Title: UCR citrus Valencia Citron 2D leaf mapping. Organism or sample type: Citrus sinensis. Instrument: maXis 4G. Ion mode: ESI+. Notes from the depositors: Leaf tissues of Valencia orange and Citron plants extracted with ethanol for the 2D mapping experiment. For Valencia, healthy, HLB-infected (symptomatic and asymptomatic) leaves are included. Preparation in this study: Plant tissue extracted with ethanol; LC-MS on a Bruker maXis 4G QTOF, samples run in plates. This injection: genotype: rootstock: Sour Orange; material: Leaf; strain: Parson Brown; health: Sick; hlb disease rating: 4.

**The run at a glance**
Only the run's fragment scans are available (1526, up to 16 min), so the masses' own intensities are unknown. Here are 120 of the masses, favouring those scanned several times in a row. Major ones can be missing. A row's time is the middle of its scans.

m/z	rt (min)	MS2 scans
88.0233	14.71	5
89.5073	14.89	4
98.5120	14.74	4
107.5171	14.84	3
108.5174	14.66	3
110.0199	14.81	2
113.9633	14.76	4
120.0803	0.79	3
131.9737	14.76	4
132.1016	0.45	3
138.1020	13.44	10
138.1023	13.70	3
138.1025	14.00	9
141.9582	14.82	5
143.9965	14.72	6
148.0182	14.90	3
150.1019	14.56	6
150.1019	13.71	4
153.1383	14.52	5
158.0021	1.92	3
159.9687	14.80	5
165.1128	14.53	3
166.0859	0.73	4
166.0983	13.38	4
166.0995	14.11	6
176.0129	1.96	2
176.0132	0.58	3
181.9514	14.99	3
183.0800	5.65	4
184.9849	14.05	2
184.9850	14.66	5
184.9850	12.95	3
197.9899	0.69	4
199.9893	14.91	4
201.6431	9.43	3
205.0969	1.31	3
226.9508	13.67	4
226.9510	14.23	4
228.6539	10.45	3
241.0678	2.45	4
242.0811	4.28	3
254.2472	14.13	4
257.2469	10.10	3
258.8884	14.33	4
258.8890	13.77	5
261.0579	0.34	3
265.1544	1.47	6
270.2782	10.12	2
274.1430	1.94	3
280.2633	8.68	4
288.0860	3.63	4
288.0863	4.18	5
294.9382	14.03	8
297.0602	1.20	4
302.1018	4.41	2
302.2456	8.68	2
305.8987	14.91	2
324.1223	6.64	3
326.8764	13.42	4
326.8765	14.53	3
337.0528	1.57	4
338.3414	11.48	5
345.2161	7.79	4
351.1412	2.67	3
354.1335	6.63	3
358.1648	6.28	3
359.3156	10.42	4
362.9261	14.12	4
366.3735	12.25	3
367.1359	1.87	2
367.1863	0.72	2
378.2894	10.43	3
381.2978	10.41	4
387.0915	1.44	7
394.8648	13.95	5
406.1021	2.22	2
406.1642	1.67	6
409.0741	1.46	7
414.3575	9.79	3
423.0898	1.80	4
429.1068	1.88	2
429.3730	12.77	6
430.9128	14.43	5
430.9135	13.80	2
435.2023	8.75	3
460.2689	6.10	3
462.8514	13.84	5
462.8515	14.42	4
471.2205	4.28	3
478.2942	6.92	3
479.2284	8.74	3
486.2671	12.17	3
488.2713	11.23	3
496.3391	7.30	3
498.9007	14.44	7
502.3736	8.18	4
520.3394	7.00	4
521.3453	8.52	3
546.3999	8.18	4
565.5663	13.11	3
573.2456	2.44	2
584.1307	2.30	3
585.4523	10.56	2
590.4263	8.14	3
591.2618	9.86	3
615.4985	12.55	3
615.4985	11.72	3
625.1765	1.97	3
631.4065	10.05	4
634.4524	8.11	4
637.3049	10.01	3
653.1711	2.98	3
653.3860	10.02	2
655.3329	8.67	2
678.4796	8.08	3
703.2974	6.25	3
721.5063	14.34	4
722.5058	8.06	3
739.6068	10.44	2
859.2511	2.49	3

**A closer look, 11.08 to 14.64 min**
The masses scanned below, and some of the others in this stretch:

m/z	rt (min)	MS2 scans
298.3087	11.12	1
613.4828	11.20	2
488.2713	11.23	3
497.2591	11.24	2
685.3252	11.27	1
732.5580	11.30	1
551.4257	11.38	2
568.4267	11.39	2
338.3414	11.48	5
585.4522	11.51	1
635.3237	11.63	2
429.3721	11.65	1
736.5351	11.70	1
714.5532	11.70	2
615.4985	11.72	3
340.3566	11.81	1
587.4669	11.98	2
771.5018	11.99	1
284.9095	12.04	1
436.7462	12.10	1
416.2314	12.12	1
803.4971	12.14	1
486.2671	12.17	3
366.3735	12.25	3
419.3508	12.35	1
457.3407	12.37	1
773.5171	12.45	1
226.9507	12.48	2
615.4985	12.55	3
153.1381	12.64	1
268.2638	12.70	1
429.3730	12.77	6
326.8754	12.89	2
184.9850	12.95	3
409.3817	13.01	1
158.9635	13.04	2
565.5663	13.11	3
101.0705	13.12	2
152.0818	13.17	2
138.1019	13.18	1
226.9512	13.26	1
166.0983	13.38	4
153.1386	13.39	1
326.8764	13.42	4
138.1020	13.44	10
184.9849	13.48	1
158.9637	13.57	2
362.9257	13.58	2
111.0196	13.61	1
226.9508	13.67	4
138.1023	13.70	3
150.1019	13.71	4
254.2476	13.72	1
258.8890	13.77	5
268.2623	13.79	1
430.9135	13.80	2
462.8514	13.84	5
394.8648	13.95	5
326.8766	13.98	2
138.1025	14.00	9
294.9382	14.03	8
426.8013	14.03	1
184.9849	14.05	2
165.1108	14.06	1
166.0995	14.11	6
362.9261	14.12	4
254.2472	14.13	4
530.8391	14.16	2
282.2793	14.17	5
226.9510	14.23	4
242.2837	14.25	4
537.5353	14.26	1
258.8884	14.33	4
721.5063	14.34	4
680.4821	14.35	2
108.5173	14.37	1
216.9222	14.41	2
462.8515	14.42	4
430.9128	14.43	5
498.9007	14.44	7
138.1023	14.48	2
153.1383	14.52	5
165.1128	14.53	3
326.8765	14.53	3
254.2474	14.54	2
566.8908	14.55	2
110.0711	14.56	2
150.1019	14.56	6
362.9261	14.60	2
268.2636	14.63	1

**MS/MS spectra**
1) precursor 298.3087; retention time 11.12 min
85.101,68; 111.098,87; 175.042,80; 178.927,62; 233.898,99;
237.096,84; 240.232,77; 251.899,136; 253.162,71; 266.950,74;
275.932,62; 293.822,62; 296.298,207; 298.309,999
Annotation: Tentative composition C19H40NO+. A better scan would help confirm this.

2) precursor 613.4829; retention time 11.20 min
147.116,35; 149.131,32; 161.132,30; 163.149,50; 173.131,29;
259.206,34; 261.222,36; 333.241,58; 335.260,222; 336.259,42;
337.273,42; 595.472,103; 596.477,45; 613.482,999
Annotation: Ion C39H65O5+, likely [M+H]+ of C39H64O5; structure open. Class: Glycerolipids.
Assigned peaks:
- 147.116 C11H15+
- 149.131 C11H17+
- 161.132 C12H17+
- 163.149 C12H19+
- 173.131 C13H17+
- 259.206 C18H27O+
- 261.222 C18H29O+
- 333.241 C21H33O3+
- 335.260 C21H35O3+
- 337.273 C21H37O3+
- 595.472 C39H63O4+
- 613.482 C39H65O5+ precursor

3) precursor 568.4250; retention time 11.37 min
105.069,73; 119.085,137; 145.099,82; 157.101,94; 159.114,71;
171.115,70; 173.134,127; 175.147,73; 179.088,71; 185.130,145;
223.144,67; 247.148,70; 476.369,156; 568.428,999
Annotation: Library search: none. No formula scored well.

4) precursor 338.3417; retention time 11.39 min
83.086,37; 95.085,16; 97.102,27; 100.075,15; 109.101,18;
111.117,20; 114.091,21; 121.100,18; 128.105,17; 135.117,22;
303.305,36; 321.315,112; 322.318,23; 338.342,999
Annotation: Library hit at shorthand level: FA 22:1 amide | C22H43NO | [M+H]+. The chain is known only by its carbons and double bonds. Compound class: fatty acid amide.
Assigned peaks:
- 83.086 C6H11+
- 95.085 C7H11+
- 97.102 C7H13+
- 100.075 C5H10NO+
- 109.101 C8H13+
- 111.117 C8H15+
- 114.091 C6H12NO+
- 121.100 C9H13+
- 128.105 C7H14NO+
- 135.117 C10H15+
- 303.305 C22H39+
- 321.315 C22H41O+
- 338.342 C22H44NO+ precursor

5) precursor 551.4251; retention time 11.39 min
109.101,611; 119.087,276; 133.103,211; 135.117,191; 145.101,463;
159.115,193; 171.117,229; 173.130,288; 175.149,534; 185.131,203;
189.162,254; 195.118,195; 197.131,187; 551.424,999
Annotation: The ion is C40H55O+.
Assigned peaks:
- 109.101 C8H13+
- 135.117 C10H15+
- 145.101 C11H13+
- 159.115 C12H15+
- 171.117 C13H15+
- 175.149 C13H19+
- 185.131 C14H17+
- 189.162 C14H21+
- 195.118 C15H15+
- 197.131 C15H17+
- 551.424 C40H55O+ precursor

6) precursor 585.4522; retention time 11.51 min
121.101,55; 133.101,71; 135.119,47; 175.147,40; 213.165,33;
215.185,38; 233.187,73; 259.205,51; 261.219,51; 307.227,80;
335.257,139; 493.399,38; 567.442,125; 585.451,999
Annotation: Tentative composition C37H61O5+.
Assigned peaks:
- 121.101 C9H13+
- 133.101 C10H13+
- 175.147 C13H19+
- 213.165 C16H21+
- 259.205 C18H27O+
- 261.219 C18H29O+
- 307.227 C19H31O3+
- 335.257 C21H35O3+
- 567.442 C37H59O4+
- 585.451 C37H61O5+ precursor

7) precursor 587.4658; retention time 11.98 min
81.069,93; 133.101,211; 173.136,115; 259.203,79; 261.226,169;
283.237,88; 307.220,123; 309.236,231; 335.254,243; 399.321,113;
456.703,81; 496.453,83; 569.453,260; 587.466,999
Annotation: Tentative composition C37H63O5+. A better scan would help confirm this.

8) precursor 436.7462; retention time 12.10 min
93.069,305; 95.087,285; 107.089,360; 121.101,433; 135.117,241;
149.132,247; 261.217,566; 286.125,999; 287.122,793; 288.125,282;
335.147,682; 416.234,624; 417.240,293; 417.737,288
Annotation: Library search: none. No formula scored well. Small ions: 135.117 C10H15+, 95.087 C7H11+.

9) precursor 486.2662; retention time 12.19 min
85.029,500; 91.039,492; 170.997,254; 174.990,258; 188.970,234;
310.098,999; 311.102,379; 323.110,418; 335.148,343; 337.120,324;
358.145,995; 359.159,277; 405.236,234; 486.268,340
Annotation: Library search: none. No formula scored well. Small ions: 91.039 C3H7O3+, 85.029 C4H5O2+.

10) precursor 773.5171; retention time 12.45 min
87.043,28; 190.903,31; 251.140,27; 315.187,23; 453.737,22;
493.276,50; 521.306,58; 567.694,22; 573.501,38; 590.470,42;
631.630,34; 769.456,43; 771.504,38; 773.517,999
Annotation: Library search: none. No formula scored well. Small ions: 87.043 C4H7O2+.

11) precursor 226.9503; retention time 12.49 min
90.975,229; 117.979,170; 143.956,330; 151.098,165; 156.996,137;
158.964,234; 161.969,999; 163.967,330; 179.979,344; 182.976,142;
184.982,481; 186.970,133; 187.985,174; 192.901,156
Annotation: Reads as salt cluster ion. A better scan would help confirm this.

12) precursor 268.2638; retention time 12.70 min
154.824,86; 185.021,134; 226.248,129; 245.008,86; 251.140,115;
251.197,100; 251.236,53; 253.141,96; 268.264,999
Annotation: Tentative composition C17H34NO+. A better scan would help confirm this.

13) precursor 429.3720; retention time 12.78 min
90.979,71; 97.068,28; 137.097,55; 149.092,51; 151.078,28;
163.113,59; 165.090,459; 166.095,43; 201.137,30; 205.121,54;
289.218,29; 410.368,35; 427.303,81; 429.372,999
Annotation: The ion is C29H49O2+.
Assigned peaks:
- 137.097 C9H13O+
- 163.113 C11H15O+
- 165.090 C10H13O2+
- 205.121 C13H17O2+
- 289.218 C19H29O2+
- 429.372 C29H49O2+ precursor

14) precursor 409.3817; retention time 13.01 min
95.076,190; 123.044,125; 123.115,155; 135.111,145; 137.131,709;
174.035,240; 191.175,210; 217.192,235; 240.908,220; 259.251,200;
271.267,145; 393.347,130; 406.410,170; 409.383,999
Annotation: The ion is C30H49+. A better scan would help confirm this. Much of the strong signal is not assigned to this ion.

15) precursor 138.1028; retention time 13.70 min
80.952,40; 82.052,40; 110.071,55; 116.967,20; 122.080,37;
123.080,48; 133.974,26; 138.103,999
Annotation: Ion C7H12N3+, likely [M+H]+ of C7H11N3; structure open.
Assigned peaks:
- 110.071 C5H8N3+
- 138.103 C7H12N3+ precursor

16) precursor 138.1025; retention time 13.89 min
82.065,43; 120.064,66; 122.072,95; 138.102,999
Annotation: Ion C7H12N3+, likely [M+H]+ of C7H11N3; structure open.
Ranked candidates for C7H11N3 [M+H]+:
- 7% 3-but-2-en-2-yl-4-methyl-1,2,4-triazole, CC=C(C)c1nncn1C
- 4% 5-(2-methylprop-1-enyl)-1H-imidazol-2-amine, CC(C)=Cc1cnc(N)[nH]1
- 89% none of these
Assigned peaks:
- 82.065 C5H8N+
- 122.072 C6H8N3+
- 138.102 C7H12N3+ precursor

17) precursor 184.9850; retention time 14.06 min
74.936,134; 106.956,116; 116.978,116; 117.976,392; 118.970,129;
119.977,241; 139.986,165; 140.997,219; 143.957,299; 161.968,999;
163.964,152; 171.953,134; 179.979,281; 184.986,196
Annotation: Reads as inorganic or metal-containing ion.

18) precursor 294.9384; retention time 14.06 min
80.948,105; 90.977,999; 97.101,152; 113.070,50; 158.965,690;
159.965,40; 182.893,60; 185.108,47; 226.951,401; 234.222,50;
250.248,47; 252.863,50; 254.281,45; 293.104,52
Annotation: Reads as salt cluster ion.

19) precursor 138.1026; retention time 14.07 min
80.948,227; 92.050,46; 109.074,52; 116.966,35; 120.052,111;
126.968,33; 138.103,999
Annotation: Tentative composition C7H12N3+. A better scan would help confirm this.

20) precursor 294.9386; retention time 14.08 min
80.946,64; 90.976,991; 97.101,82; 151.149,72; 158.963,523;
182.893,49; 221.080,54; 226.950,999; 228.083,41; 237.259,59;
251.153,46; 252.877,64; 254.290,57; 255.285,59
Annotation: Reads as salt cluster ion.

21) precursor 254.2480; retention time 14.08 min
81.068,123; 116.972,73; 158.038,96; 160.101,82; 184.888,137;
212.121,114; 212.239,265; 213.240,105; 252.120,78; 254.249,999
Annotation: Tentative composition C16H32NO+.

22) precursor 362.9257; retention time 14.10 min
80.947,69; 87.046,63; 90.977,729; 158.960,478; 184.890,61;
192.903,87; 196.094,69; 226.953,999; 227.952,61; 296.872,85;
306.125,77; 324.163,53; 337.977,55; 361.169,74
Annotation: Reads as salt cluster ion.

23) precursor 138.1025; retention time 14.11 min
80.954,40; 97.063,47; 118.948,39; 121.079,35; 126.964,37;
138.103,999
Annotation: Ion C7H12N3+, likely [M+H]+ of C7H11N3; structure open.

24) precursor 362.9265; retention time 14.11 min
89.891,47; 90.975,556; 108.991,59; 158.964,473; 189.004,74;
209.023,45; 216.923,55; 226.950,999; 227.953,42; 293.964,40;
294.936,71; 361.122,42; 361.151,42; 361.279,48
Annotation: Reads as salt cluster ion.

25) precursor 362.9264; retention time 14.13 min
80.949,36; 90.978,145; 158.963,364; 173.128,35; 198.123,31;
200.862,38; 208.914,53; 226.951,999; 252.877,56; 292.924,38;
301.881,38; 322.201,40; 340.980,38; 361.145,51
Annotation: Reads as salt cluster ion.

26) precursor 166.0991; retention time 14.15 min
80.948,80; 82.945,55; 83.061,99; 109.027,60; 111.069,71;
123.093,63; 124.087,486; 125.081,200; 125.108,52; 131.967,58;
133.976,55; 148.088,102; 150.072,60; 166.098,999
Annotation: Tentative composition C8H12N3O+. A better scan would help confirm this.
Assigned peaks:
- 83.061 C4H7N2+
- 123.093 C7H11N2+
- 124.087 C6H10N3+
- 148.088 C8H10N3+
- 166.098 C8H12N3O+ precursor

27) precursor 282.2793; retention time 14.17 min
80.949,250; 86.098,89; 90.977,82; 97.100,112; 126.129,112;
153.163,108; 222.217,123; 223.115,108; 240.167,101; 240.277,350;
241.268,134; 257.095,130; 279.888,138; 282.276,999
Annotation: Tentative composition C18H36NO+.

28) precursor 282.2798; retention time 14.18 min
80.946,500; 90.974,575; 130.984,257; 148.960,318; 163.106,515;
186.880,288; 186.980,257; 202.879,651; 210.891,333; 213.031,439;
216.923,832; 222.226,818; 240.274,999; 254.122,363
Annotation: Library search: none. No formula scored well.

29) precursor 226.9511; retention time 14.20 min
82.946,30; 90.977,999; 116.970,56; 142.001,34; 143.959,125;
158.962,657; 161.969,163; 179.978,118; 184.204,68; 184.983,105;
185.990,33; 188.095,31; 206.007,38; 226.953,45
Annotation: Reads as salt cluster ion.

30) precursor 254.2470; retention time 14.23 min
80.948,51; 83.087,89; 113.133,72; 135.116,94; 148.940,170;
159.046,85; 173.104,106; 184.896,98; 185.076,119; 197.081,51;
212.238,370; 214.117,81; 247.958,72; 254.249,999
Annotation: Tentative composition C16H32NO+. A better scan would help confirm this.

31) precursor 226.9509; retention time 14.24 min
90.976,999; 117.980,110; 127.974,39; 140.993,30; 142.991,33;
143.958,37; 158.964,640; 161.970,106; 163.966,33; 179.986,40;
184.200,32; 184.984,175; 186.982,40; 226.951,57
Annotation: Reads as salt cluster ion.

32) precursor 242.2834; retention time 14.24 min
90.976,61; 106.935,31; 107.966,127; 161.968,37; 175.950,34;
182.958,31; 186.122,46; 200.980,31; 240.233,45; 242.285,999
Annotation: Tentative composition C16H36N+.

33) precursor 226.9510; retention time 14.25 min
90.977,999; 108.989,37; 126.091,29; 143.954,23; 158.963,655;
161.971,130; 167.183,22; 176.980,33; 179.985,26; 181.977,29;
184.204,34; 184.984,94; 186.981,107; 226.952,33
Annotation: Reads as salt cluster ion.

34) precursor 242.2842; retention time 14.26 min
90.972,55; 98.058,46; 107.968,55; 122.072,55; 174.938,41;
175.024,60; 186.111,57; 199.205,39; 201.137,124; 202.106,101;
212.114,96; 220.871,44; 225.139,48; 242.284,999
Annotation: Tentative composition C16H36N+.

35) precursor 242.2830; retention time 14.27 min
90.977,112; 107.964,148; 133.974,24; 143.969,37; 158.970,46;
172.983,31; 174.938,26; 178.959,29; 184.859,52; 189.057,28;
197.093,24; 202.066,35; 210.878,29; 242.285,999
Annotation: Tentative composition C16H36N+. A better scan would help confirm this.

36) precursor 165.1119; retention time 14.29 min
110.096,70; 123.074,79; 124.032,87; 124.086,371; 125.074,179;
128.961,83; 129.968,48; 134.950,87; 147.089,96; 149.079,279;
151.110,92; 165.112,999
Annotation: Tentative composition C8H13N4+. A better scan would help confirm this.

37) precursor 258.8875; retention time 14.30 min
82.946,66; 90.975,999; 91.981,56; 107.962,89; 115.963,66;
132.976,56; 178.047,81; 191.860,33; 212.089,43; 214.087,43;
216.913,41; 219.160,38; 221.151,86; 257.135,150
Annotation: Reads as salt cluster ion (CH5O4Cl2Na3K+). A better scan would help confirm this.

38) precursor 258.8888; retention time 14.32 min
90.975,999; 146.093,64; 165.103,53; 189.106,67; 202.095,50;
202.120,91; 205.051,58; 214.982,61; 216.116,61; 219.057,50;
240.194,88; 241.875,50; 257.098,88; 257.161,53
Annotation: Reads as salt cluster ion (CH5O4Cl2Na3K+). A better scan would help confirm this.

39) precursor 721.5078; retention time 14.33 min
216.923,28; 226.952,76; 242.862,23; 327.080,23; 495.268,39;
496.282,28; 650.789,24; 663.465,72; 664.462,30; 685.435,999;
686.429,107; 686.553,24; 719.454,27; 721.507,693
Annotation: Tentative composition C44H70N2O4P+. This ion alone may not settle the call. Much of the strong signal is not assigned to this ion.

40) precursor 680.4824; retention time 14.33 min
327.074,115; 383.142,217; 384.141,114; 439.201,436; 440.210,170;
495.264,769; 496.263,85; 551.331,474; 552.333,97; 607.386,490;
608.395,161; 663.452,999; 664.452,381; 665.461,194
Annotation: Tentative composition C42H67NO4P+.
Assigned peaks:
- 383.142 C22H24O4P+
- 439.201 C26H32O4P+
- 495.264 C30H40O4P+
- 496.263 C29H39NO4P+
- 551.331 C34H48O4P+
- 607.386 C38H56O4P+
- 663.452 C42H64O4P+
- 664.452 C41H63NO4P+

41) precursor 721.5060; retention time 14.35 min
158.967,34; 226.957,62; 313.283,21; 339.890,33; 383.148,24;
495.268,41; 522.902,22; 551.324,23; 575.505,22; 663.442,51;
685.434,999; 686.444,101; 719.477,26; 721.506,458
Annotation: Tentative composition C44H70N2O4P+. This ion alone may not settle the call. Much of the strong signal is not assigned to this ion.

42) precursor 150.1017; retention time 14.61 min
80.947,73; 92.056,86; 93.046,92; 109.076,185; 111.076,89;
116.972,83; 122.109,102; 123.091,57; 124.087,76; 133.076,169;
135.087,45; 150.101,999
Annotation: The ion is C8H12N3+.
Assigned peaks:
- 93.046 C5H5N2+
- 109.076 C6H9N2+
- 123.091 C7H11N2+
- 124.087 C6H10N3+
- 133.076 C8H9N2+
- 150.101 C8H12N3+ precursor

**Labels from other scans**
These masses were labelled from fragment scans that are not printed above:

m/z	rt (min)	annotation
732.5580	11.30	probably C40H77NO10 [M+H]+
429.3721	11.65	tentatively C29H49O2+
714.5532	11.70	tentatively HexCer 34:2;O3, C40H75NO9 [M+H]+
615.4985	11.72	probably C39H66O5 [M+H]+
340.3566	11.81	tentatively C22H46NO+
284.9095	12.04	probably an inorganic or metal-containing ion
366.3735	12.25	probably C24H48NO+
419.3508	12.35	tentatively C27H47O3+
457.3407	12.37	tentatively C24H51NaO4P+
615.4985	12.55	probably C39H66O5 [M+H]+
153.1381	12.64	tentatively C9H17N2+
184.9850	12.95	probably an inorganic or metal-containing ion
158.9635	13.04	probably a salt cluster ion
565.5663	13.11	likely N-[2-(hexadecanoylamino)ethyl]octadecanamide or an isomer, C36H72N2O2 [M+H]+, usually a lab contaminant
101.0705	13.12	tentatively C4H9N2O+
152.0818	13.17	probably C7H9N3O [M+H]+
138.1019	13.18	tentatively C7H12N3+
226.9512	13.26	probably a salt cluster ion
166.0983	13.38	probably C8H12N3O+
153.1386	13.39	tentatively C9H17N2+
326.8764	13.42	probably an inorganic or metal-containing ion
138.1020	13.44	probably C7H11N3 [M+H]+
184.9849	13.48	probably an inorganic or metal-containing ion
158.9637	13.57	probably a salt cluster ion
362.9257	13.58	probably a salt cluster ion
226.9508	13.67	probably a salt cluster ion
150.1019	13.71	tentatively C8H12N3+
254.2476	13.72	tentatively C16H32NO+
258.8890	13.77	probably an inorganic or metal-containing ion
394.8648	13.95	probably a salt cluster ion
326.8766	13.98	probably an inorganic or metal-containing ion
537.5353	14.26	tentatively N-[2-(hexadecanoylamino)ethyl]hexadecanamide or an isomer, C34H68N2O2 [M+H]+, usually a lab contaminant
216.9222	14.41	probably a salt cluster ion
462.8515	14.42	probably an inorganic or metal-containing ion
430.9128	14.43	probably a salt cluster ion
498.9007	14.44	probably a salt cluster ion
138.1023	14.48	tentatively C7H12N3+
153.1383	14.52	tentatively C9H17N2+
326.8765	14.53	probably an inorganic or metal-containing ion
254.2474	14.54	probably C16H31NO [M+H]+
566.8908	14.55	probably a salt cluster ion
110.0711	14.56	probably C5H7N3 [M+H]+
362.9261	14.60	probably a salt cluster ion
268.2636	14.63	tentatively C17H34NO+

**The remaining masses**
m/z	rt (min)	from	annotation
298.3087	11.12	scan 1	tentatively C19H40NO+
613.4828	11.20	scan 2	probably C39H64O5 [M+H]+
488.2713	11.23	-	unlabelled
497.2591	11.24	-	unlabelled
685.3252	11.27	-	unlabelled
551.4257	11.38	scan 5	C40H55O+
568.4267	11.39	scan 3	unlabelled
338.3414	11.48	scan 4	putatively FA 22:1 amide, C22H43NO [M+H]+, usually a lab contaminant
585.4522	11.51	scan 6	tentatively C37H61O5+
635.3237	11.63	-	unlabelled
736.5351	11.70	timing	probably [M+Na]+ of the molecule that gives 714.5532 (tentatively HexCer 34:2;O3)
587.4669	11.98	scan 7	tentatively C37H63O5+
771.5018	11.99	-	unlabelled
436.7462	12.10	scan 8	unlabelled
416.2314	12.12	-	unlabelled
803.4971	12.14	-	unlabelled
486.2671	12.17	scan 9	unlabelled
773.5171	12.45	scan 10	unlabelled
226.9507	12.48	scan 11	probably a salt cluster ion
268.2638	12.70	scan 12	tentatively C17H34NO+
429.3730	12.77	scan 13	C29H49O2+
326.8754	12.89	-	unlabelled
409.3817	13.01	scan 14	probably C30H49+ (the spectrum may be mixed)
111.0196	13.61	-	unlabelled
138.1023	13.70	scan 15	probably C7H11N3 [M+H]+
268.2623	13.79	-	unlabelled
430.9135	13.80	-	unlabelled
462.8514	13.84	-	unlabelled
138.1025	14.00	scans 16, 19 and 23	probably C7H11N3 [M+H]+
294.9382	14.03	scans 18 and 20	probably a salt cluster ion
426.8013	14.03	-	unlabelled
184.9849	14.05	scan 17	probably an inorganic or metal-containing ion
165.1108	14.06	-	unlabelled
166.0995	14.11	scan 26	tentatively C8H12N3O+
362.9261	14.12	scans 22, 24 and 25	probably a salt cluster ion
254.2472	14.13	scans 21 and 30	tentatively C16H32NO+
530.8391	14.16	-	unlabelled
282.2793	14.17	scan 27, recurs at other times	tentatively C18H36NO+ (perhaps background, or a peak's tail)
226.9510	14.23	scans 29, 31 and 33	probably a salt cluster ion
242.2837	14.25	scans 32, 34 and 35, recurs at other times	tentatively C16H36N+ (perhaps background, or a peak's tail)
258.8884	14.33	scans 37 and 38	probably a salt cluster ion
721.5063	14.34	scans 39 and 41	tentatively C44H70N2O4P+ (the spectrum may be mixed)
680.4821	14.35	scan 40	tentatively C42H67NO4P+
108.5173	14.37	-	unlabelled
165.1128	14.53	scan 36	tentatively C8H13N4+
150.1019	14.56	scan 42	C8H12N3+

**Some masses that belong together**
- At 11.70 min, 2 masses probably come from one molecule, tentatively HexCer 34:2;O3 (C40H75NO9): 714.5532 [M+H]+ and 736.5351 [M+Na]+.